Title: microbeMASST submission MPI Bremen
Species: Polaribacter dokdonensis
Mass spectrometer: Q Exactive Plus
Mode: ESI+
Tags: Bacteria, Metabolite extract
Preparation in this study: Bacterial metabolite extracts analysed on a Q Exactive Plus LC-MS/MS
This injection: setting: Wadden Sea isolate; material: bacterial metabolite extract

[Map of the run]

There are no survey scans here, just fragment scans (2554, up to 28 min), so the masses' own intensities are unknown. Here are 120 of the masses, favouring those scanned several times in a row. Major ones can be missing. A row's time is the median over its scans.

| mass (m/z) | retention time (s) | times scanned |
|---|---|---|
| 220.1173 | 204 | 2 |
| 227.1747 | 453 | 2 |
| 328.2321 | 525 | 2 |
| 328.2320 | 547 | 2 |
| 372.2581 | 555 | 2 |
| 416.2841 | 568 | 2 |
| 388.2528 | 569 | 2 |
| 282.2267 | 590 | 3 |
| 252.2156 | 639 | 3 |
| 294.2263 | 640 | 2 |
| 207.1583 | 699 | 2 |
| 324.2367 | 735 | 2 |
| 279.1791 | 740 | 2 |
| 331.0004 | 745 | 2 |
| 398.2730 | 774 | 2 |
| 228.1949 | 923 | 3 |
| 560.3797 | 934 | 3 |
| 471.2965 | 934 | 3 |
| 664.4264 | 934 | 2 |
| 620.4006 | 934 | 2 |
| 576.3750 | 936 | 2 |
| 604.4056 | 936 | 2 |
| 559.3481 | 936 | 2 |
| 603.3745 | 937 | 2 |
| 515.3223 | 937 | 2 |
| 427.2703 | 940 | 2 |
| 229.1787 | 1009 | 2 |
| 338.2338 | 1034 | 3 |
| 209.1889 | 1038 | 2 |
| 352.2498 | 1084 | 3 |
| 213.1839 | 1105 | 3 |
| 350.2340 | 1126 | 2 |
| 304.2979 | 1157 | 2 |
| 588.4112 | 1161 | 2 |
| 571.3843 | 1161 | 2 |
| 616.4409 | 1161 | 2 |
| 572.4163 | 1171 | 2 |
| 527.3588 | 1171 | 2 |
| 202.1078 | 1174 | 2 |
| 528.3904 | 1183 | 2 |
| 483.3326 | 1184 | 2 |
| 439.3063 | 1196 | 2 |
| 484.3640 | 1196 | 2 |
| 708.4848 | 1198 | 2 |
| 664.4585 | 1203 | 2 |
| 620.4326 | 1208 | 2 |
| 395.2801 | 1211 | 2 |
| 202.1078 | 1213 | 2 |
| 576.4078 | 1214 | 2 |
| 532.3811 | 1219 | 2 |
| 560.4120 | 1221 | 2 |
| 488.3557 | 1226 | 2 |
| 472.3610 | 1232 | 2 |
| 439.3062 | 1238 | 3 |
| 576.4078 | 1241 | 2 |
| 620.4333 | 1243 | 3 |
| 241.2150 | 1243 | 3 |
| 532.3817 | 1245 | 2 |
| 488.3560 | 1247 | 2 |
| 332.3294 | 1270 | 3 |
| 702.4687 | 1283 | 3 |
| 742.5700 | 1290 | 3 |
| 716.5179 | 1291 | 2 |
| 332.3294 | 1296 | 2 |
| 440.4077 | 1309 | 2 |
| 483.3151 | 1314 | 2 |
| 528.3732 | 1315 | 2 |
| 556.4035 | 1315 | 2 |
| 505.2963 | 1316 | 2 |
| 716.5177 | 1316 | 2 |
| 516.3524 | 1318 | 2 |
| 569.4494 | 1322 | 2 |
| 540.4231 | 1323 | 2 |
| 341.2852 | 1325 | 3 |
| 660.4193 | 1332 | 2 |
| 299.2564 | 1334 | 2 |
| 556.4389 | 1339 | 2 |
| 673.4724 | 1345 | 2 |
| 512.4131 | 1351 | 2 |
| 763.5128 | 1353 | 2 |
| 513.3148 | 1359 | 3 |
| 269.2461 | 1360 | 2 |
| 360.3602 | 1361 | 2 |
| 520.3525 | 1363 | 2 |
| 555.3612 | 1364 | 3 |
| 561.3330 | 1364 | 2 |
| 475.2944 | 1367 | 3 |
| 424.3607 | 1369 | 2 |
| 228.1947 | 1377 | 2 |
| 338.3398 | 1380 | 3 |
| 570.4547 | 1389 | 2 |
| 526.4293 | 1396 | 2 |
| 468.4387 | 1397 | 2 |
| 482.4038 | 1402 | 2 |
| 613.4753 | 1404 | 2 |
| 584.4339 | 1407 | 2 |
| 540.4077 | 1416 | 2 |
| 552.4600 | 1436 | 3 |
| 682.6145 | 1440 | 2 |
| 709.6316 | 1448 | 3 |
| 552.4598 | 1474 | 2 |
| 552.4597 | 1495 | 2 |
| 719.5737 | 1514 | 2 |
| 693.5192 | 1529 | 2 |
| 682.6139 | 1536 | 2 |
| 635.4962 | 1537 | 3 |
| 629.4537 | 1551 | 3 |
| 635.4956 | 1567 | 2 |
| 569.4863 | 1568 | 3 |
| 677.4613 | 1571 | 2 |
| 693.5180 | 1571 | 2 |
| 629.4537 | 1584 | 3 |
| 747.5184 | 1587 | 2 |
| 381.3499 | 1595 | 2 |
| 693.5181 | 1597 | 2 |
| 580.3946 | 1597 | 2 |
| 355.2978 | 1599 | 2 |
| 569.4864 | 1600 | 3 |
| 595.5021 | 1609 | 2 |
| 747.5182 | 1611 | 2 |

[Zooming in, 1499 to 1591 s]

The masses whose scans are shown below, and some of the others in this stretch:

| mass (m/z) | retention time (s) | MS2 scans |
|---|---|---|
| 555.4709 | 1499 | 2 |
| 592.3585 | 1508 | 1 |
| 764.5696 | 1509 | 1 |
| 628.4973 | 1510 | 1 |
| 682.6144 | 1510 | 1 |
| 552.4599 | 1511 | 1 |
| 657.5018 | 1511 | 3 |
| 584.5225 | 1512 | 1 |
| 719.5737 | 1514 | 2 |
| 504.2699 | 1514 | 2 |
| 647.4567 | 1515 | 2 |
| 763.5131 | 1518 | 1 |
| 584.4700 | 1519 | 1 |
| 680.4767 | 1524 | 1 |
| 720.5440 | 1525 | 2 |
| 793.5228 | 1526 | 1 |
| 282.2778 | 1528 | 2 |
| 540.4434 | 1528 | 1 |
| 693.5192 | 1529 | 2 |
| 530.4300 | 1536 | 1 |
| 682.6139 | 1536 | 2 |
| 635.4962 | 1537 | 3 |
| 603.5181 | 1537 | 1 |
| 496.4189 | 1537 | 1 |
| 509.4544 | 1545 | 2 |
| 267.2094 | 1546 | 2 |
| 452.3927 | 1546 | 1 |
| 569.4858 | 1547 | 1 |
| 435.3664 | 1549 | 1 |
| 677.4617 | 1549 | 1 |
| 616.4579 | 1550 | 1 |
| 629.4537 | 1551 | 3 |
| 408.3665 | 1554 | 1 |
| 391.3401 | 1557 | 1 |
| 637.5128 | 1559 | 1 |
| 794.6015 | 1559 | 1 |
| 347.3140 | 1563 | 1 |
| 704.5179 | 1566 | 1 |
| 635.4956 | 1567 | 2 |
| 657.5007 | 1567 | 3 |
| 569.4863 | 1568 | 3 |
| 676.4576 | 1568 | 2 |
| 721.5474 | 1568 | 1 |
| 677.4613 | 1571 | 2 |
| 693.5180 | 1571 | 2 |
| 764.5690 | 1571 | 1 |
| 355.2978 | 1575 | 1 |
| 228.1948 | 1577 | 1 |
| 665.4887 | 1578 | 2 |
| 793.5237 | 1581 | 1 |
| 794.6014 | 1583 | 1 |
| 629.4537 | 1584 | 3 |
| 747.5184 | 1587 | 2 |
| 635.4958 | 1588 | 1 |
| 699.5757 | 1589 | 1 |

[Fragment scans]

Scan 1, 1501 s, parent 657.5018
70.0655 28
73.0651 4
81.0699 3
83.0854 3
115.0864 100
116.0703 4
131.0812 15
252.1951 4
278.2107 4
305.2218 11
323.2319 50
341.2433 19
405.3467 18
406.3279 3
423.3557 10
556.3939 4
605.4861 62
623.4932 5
Ion formula probably C36H69N2O8+. Class: Carboxylic acids and derivatives.
Annotated peaks:
- 405.3467 C25H45N2O2+
- 341.2433 C18H33N2O4+
- 323.2319 C18H31N2O3+
- 305.2218 C18H29N2O2+
- 278.2107 C17H28NO2+
- 252.1951 C15H26NO2+
- 131.0812 C5H11N2O2+
- 116.0703 C5H10NO2+
- 115.0864 C5H11N2O+
- 73.0651 C4H9O+
- 70.0655 C4H8N+

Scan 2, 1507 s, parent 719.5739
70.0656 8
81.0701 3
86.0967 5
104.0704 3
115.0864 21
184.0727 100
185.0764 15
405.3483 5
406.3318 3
Probably PC O-32:1, C40H80NO7P, as [M+H]+. What was isolated is the M+1 isotope of that ion.

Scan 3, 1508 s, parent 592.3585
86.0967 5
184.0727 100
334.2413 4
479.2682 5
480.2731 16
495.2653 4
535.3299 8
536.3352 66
Tentatively the lipid PS 23:0 (C29H56NO10P, [M+H-H2O]+).
Annotated peaks:
- 536.3352 C26H51NO8P+ (loss of C3H4O)
- 480.2731 C22H43NO8P+
- 184.0727 C5H15NO4P+
- 86.0967 C5H12N+

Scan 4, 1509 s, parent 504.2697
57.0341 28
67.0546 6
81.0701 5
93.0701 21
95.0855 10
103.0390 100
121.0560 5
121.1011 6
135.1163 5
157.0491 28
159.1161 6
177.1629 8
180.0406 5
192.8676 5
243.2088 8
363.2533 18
Ion formula probably C24H43NO8P+. Class: Glycerophospholipids.
Annotated peaks:
- 363.2533 C22H35O4+
- 177.1629 C13H21+
- 159.1161 C12H15+
- 157.0491 C7H9O4+
- 135.1163 C10H15+
- 121.1011 C9H13+
- 103.0390 C4H7O3+
- 95.0855 C7H11+
- 93.0701 C7H9+
- 81.0701 C6H9+
- 67.0546 C5H7+
- 57.0341 C3H5O+

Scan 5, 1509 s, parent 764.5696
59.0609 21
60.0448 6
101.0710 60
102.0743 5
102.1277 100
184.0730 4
Small ions: 102.1277 C6H16N+, 101.0710 C4H9N2O+, 60.0448 C2H6NO+, 59.0609 C2H7N2+.

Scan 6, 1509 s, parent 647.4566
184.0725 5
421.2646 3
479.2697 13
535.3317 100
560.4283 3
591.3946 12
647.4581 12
[M+H]+ of C42H63O3P, probably Irgafos 168, CC(C)(C)c1ccc(OP(Oc2ccc(C(C)(C)C)cc2C(C)(C)C)Oc2ccc(C(C)(C)C)cc2C(C)(C)C)c(C(C)(C)C)c1. Class: Benzene and substituted derivatives.
Annotated peaks:
- 647.4581 precursor
- 591.3946 C38H56O3P+ (loss of C4H8)
- 535.3317 C34H48O3P+
- 479.2697 C30H40O3P+
Possible structures for C42H63O3P [M+H]+ (probability):
- Irgafos 168, CC(C)(C)c1ccc(OP(Oc2ccc(C(C)(C)C)cc2C(C)(C)C)Oc2ccc(C(C)(C)C)cc2C(C)(C)C)c(C(C)(C)C)c1, p=83%
- other, p=17%

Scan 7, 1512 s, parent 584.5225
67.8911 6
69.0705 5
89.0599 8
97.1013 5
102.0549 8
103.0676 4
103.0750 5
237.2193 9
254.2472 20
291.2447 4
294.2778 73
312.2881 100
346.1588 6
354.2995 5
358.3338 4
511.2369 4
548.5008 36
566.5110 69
C35H70NO5+; most likely C35H69NO5 as [M+H]+. No structure assigned. Class: Sphingolipids.
Annotated peaks:
- 354.2995 C21H40NO3+
- 312.2881 C19H38NO2+
- 294.2778 C19H36NO+
- 254.2472 C16H32NO+
- 103.0750 C5H11O2+
- 102.0549 C4H8NO2+
- 97.1013 C7H13+
- 69.0705 C5H9+

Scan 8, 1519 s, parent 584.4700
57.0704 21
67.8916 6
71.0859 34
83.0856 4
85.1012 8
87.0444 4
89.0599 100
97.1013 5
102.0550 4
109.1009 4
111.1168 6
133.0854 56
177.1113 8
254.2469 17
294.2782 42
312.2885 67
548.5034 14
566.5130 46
Ion formula C30H66NO9+; adduct and structure open. Class: Organooxygen compounds.
Annotated peaks:
- 312.2885 C19H38NO2+
- 294.2782 C19H36NO+
- 254.2469 C16H32NO+
- 177.1113 C8H17O4+
- 133.0854 C6H13O3+
- 111.1168 C8H15+
- 109.1009 C8H13+
- 97.1013 C7H13+
- 89.0599 C4H9O2+
- 85.1012 C6H13+
- 83.0856 C6H11+
- 71.0859 C5H11+
- 57.0704 C4H9+

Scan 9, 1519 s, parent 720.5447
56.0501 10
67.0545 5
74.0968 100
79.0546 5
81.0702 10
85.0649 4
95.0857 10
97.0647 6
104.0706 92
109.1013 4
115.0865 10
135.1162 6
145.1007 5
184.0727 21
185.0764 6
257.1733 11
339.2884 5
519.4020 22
Ion formula probably C39H75N3NaO7+. Another ion of the same compound would help confirm this.
Annotated peaks:
- 339.2884 C21H39O3+
- 145.1007 C11H13+
- 135.1162 C10H15+
- 115.0865 C5H11N2O+
- 109.1013 C8H13+
- 104.0706 C4H10NO2+
- 97.0647 C6H9O+
- 95.0857 C7H11+
- 85.0649 C5H9O+
- 81.0702 C6H9+
- 79.0546 C6H7+
- 74.0968 C4H12N+
- 67.0545 C5H7+
- 56.0501 C3H6N+

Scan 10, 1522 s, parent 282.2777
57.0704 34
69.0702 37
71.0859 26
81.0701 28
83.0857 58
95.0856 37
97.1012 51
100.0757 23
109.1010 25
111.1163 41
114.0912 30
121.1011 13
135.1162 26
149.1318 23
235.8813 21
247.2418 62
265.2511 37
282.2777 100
Tentatively the lipid FA 18:1 amide (C18H35NO, [M+H]+).
Annotated peaks:
- 282.2777 precursor
- 247.2418 C18H31+ (loss of H2O + NH3)
- 149.1318 C11H17+
- 135.1162 C10H15+
- 121.1011 C9H13+
- 114.0912 C6H12NO+
- 111.1163 C8H15+
- 109.1010 C8H13+
- 100.0757 C5H10NO+
- 97.1012 C7H13+
- 95.0856 C7H11+
- 83.0857 C6H11+
- 81.0701 C6H9+
- 71.0859 C5H11+
- 69.0702 C5H9+
- 57.0704 C4H9+

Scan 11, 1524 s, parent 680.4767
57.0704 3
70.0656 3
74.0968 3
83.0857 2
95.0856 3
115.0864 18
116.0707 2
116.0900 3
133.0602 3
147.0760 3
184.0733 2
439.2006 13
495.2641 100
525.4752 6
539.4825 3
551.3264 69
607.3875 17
Ion formula C42H67NO4P+; adduct and structure open. Another ion of the same compound would help confirm this.
Annotated peaks:
- 551.3264 C34H48O4P+
- 495.2641 C30H40O4P+

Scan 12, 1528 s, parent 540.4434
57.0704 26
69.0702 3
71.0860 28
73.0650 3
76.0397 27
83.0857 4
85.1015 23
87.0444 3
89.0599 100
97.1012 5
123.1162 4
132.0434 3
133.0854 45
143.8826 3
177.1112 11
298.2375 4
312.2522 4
Ion formula C28H62NO8+; adduct and structure open. Class: Organooxygen compounds.
Annotated peaks:
- 123.1162 C9H15+
- 97.1012 C7H13+
- 85.1015 C6H13+
- 71.0860 C5H11+
- 57.0704 C4H9+

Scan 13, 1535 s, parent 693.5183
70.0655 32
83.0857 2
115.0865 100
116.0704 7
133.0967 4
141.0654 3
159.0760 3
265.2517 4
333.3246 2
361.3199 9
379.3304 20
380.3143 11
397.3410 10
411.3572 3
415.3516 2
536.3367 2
Small ions: 116.0704 C5H10NO2+, 115.0865 C5H11N2O+, 70.0655 C4H8N+.

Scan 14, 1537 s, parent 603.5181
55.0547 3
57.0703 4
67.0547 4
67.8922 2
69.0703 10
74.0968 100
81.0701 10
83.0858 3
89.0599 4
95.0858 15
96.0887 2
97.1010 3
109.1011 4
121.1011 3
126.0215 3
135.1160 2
Small ions: 95.0858 C7H11+, 81.0701 C6H9+, 74.0968 C4H12N+, 69.0703 C5H9+. Tentative formulas, best first: C36H67N4O3+, score 0.12.

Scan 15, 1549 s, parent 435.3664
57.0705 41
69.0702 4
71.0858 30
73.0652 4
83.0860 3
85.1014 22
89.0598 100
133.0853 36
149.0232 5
[M+H]+ of C24H50O6; a weak lead is CCCCCCCCCCCCCCOCCOCCOCCOCCOCCO or something close to it. Class: Organooxygen compounds.
Annotated peaks:
- 85.1014 C6H13+
- 73.0652 C4H9O+
- 71.0858 C5H11+
- 69.0702 C5H9+
- 57.0705 C4H9+

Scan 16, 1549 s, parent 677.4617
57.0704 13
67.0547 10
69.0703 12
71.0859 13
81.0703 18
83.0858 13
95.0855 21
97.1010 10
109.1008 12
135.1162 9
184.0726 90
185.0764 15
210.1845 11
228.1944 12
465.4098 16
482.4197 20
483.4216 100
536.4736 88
Small ions: 135.1162 C10H15+, 109.1008 C8H13+, 97.1010 C7H13+, 95.0855 C7H11+, 83.0858 C6H11+, 81.0703 C6H9+, 71.0859 C5H11+, 69.0703 C5H9+, 67.0547 C5H7+, 57.0704 C4H9+. Tentative formulas, best first: C38H66N2O6P+, score 0.16.

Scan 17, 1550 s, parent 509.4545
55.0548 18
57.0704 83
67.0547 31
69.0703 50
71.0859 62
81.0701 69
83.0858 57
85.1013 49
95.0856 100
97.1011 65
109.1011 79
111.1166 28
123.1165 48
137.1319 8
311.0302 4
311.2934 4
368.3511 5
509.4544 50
Ion formula probably C32H61O4+.
Annotated peaks:
- 509.4544 precursor
- 137.1319 C10H17+
- 123.1165 C9H15+
- 111.1166 C8H15+
- 109.1011 C8H13+
- 97.1011 C7H13+
- 95.0856 C7H11+
- 85.1013 C6H13+
- 83.0858 C6H11+
- 81.0701 C6H9+
- 71.0859 C5H11+
- 69.0703 C5H9+
- 67.0547 C5H7+
- 57.0704 C4H9+
- 55.0548 C4H7+

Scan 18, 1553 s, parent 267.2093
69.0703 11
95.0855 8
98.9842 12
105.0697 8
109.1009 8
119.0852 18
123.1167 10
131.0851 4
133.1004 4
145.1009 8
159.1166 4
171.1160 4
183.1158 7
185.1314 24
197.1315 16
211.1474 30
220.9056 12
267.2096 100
Ion formula C20H27+; adduct and structure open.
Annotated peaks:
- 267.2096 precursor
- 211.1474 C16H19+ (loss of C4H8)
- 197.1315 C15H17+ (loss of C5H10)
- 185.1314 C14H17+ (loss of C6H10)
- 183.1158 C14H15+ (loss of C6H12)
- 171.1160 C13H15+ (loss of C7H12)
- 159.1166 C12H15+
- 145.1009 C11H13+
- 133.1004 C10H13+
- 131.0851 C10H11+
- 123.1167 C9H15+
- 119.0852 C9H11+
- 109.1009 C8H13+
- 105.0697 C8H9+
- 95.0855 C7H11+
- 69.0703 C5H9+

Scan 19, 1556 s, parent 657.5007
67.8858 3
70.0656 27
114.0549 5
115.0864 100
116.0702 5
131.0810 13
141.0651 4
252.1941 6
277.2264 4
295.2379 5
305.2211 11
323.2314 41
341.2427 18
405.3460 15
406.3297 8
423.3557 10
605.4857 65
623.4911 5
Ion formula probably C36H69N2O8+. Class: Carboxylic acids and derivatives.
Annotated peaks:
- 406.3297 C25H44NO3+
- 405.3460 C25H45N2O2+
- 341.2427 C18H33N2O4+
- 323.2314 C18H31N2O3+
- 305.2211 C18H29N2O2+
- 295.2379 C17H31N2O2+
- 131.0810 C5H11N2O2+
- 116.0702 C5H10NO2+
- 115.0864 C5H11N2O+
- 114.0549 C5H8NO2+
- 70.0656 C4H8N+

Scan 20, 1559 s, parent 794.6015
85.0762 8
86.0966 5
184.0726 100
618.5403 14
ether phosphatidylcholine; PC O-38:5; C46H84NO7P; [M+H]+. Sum composition; the individual chains are not resolved.
Annotated peaks:
- 184.0726 C5H15NO4P+
- 86.0966 C5H12N+

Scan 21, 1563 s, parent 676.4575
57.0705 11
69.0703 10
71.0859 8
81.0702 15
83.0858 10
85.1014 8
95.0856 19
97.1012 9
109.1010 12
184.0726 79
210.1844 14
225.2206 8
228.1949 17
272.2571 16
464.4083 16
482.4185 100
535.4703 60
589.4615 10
Small ions: 109.1010 C8H13+, 97.1012 C7H13+, 95.0856 C7H11+, 85.1014 C6H13+, 83.0858 C6H11+, 81.0702 C6H9+, 71.0859 C5H11+, 69.0703 C5H9+, 57.0705 C4H9+.

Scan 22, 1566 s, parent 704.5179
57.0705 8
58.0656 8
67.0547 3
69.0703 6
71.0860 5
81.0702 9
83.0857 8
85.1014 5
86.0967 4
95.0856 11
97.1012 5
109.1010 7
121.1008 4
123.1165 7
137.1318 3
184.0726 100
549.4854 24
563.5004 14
Ion formula C38H75NO8P+; adduct and structure open. Class: Glycerophospholipids. A better scan would help confirm this.
Annotated peaks:
- 563.5004 C36H67O4+
- 549.4854 C35H65O4+
- 184.0726 C5H15NO4P+
- 123.1165 C9H15+
- 109.1010 C8H13+
- 97.1012 C7H13+
- 95.0856 C7H11+
- 86.0967 C5H12N+
- 85.1014 C6H13+
- 83.0857 C6H11+
- 81.0702 C6H9+
- 71.0860 C5H11+
- 69.0703 C5H9+
- 58.0656 C3H8N+
- 57.0705 C4H9+

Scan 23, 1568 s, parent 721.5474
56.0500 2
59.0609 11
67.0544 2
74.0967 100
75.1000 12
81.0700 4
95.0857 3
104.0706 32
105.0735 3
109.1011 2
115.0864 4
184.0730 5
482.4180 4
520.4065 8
Small ions: 104.0706 C4H10NO2+, 74.0967 C4H12N+, 59.0609 C2H7N2+.

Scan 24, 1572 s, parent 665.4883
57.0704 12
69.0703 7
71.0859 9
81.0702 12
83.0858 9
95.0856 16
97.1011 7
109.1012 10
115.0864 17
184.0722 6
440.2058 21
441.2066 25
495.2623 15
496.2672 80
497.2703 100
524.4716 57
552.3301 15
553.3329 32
Ion formula probably C35H71NO8P+. What was isolated is the M+1 isotope of that ion.

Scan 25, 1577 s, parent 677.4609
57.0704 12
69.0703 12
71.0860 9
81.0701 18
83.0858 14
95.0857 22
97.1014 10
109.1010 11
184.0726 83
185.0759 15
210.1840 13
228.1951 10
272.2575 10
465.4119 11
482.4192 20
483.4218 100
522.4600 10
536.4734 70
Small ions: 109.1010 C8H13+, 97.1014 C7H13+, 95.0857 C7H11+, 83.0858 C6H11+, 81.0701 C6H9+, 71.0860 C5H11+, 69.0703 C5H9+, 57.0704 C4H9+.

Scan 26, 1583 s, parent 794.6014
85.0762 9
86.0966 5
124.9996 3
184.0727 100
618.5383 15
Lipid: PC O-38:5 (C46H84NO7P, [M+H]+).
Annotated peaks:
- 184.0727 C5H15NO4P+
- 86.0966 C5H12N+

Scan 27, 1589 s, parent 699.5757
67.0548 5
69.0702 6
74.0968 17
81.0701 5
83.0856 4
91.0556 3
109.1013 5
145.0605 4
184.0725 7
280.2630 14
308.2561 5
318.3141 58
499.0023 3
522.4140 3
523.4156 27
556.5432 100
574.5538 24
Small ions: 81.0701 C6H9+, 74.0968 C4H12N+, 69.0702 C5H9+.

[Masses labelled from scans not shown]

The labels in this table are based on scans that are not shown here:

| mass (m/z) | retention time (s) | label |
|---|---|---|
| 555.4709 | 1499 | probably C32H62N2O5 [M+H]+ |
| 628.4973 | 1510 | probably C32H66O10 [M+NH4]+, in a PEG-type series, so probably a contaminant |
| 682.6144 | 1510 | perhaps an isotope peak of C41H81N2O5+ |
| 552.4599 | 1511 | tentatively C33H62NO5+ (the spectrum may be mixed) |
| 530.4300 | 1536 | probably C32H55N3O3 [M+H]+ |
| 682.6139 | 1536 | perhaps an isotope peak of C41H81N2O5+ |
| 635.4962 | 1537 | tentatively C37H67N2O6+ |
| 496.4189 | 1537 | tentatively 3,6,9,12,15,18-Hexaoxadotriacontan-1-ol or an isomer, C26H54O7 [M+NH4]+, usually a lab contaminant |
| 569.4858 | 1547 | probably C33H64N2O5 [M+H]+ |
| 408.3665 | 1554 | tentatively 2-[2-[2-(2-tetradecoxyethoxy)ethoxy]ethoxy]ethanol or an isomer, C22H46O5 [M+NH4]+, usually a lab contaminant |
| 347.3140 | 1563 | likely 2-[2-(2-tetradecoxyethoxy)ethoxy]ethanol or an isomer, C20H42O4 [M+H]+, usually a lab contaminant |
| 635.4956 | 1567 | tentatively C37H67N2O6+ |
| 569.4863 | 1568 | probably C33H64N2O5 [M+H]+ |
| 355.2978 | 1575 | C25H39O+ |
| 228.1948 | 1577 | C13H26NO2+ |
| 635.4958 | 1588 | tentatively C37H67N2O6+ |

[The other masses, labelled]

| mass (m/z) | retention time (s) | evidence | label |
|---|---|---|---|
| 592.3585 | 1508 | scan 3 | tentatively PS 23:0, C29H56NO10P [M+H-H2O]+ |
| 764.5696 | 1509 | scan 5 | unknown |
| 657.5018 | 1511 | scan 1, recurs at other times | tentatively C36H69N2O8+ (perhaps background, or a peak's tail) |
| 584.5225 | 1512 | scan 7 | probably C35H69NO5 [M+H]+ |
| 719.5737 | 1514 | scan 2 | perhaps an isotope peak of C40H81NO7P+ |
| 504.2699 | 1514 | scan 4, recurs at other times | tentatively C24H43NO8P+ (perhaps background, or a peak's tail) |
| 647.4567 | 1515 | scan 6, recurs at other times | likely Irgafos 168, C42H63O3P [M+H]+, usually a lab contaminant (perhaps background, or a peak's tail) |
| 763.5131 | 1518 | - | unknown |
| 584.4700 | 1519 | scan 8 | C30H66NO9+, in a PEG-type series, so probably a contaminant |
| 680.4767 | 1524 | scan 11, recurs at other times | probably C42H67NO4P+ (perhaps background, or a peak's tail) |
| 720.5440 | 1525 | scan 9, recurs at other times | tentatively C39H75N3NaO7+ (perhaps background, or a peak's tail) |
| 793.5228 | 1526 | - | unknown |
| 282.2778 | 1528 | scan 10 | tentatively FA 18:1 amide, C18H35NO [M+H]+, usually a lab contaminant |
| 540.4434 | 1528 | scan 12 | C28H62NO8+, in a PEG-type series, so probably a contaminant |
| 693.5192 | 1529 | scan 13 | unknown |
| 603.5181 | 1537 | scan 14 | unknown |
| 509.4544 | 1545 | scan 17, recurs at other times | tentatively C32H61O4+ (perhaps background, or a peak's tail) |
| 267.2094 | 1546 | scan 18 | C20H27+ |
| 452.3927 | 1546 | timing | probably [M+NH4]+ of the molecule that gives 435.3664 (tentatively CCCCCCCCCCCCCCOCCOCCOCCOCCOCCO or an isomer), usually a lab contaminant |
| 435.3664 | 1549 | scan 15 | tentatively CCCCCCCCCCCCCCOCCOCCOCCOCCOCCO or an isomer, C24H50O6 [M+H]+, usually a lab contaminant |
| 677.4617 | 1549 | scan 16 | unknown |
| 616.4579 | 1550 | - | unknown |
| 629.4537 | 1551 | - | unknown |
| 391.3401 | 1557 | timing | probably [M+H]+ of the molecule that gives 408.3665 (C22H46O5), usually a lab contaminant |
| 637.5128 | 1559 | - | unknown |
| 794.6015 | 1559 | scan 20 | PC O-38:5, C46H84NO7P [M+H]+ |
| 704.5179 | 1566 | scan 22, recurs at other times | probably C38H75NO8P+ (perhaps background, or a peak's tail) |
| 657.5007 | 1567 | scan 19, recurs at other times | tentatively C36H69N2O8+ (perhaps background, or a peak's tail) |
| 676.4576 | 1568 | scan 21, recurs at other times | unknown (perhaps background, or a peak's tail) |
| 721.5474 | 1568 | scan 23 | unknown |
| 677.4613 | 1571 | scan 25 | unknown |
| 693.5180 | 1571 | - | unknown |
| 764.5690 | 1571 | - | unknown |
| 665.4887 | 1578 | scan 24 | perhaps an isotope peak of C35H71NO8P+ |
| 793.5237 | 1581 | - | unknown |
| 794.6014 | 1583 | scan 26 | PC O-38:5, C46H84NO7P [M+H]+ |
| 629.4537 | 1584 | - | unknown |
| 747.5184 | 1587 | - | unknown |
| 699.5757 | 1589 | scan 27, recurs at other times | unknown (perhaps background, or a peak's tail) |

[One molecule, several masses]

- At 1549 s, 2 masses probably come from one molecule, tentatively CCCCCCCCCCCCCCOCCOCCOCCOCCOCCO or an isomer (C24H50O6), usually a lab contaminant: 435.3664 [M+H]+ and 452.3927 [M+NH4]+.
- At 1554 s, 2 masses probably come from one molecule, tentatively 2-[2-[2-(2-tetradecoxyethoxy)ethoxy]ethoxy]ethanol or an isomer (C22H46O5), usually a lab contaminant: 408.3665 [M+NH4]+ and 391.3401 [M+H]+.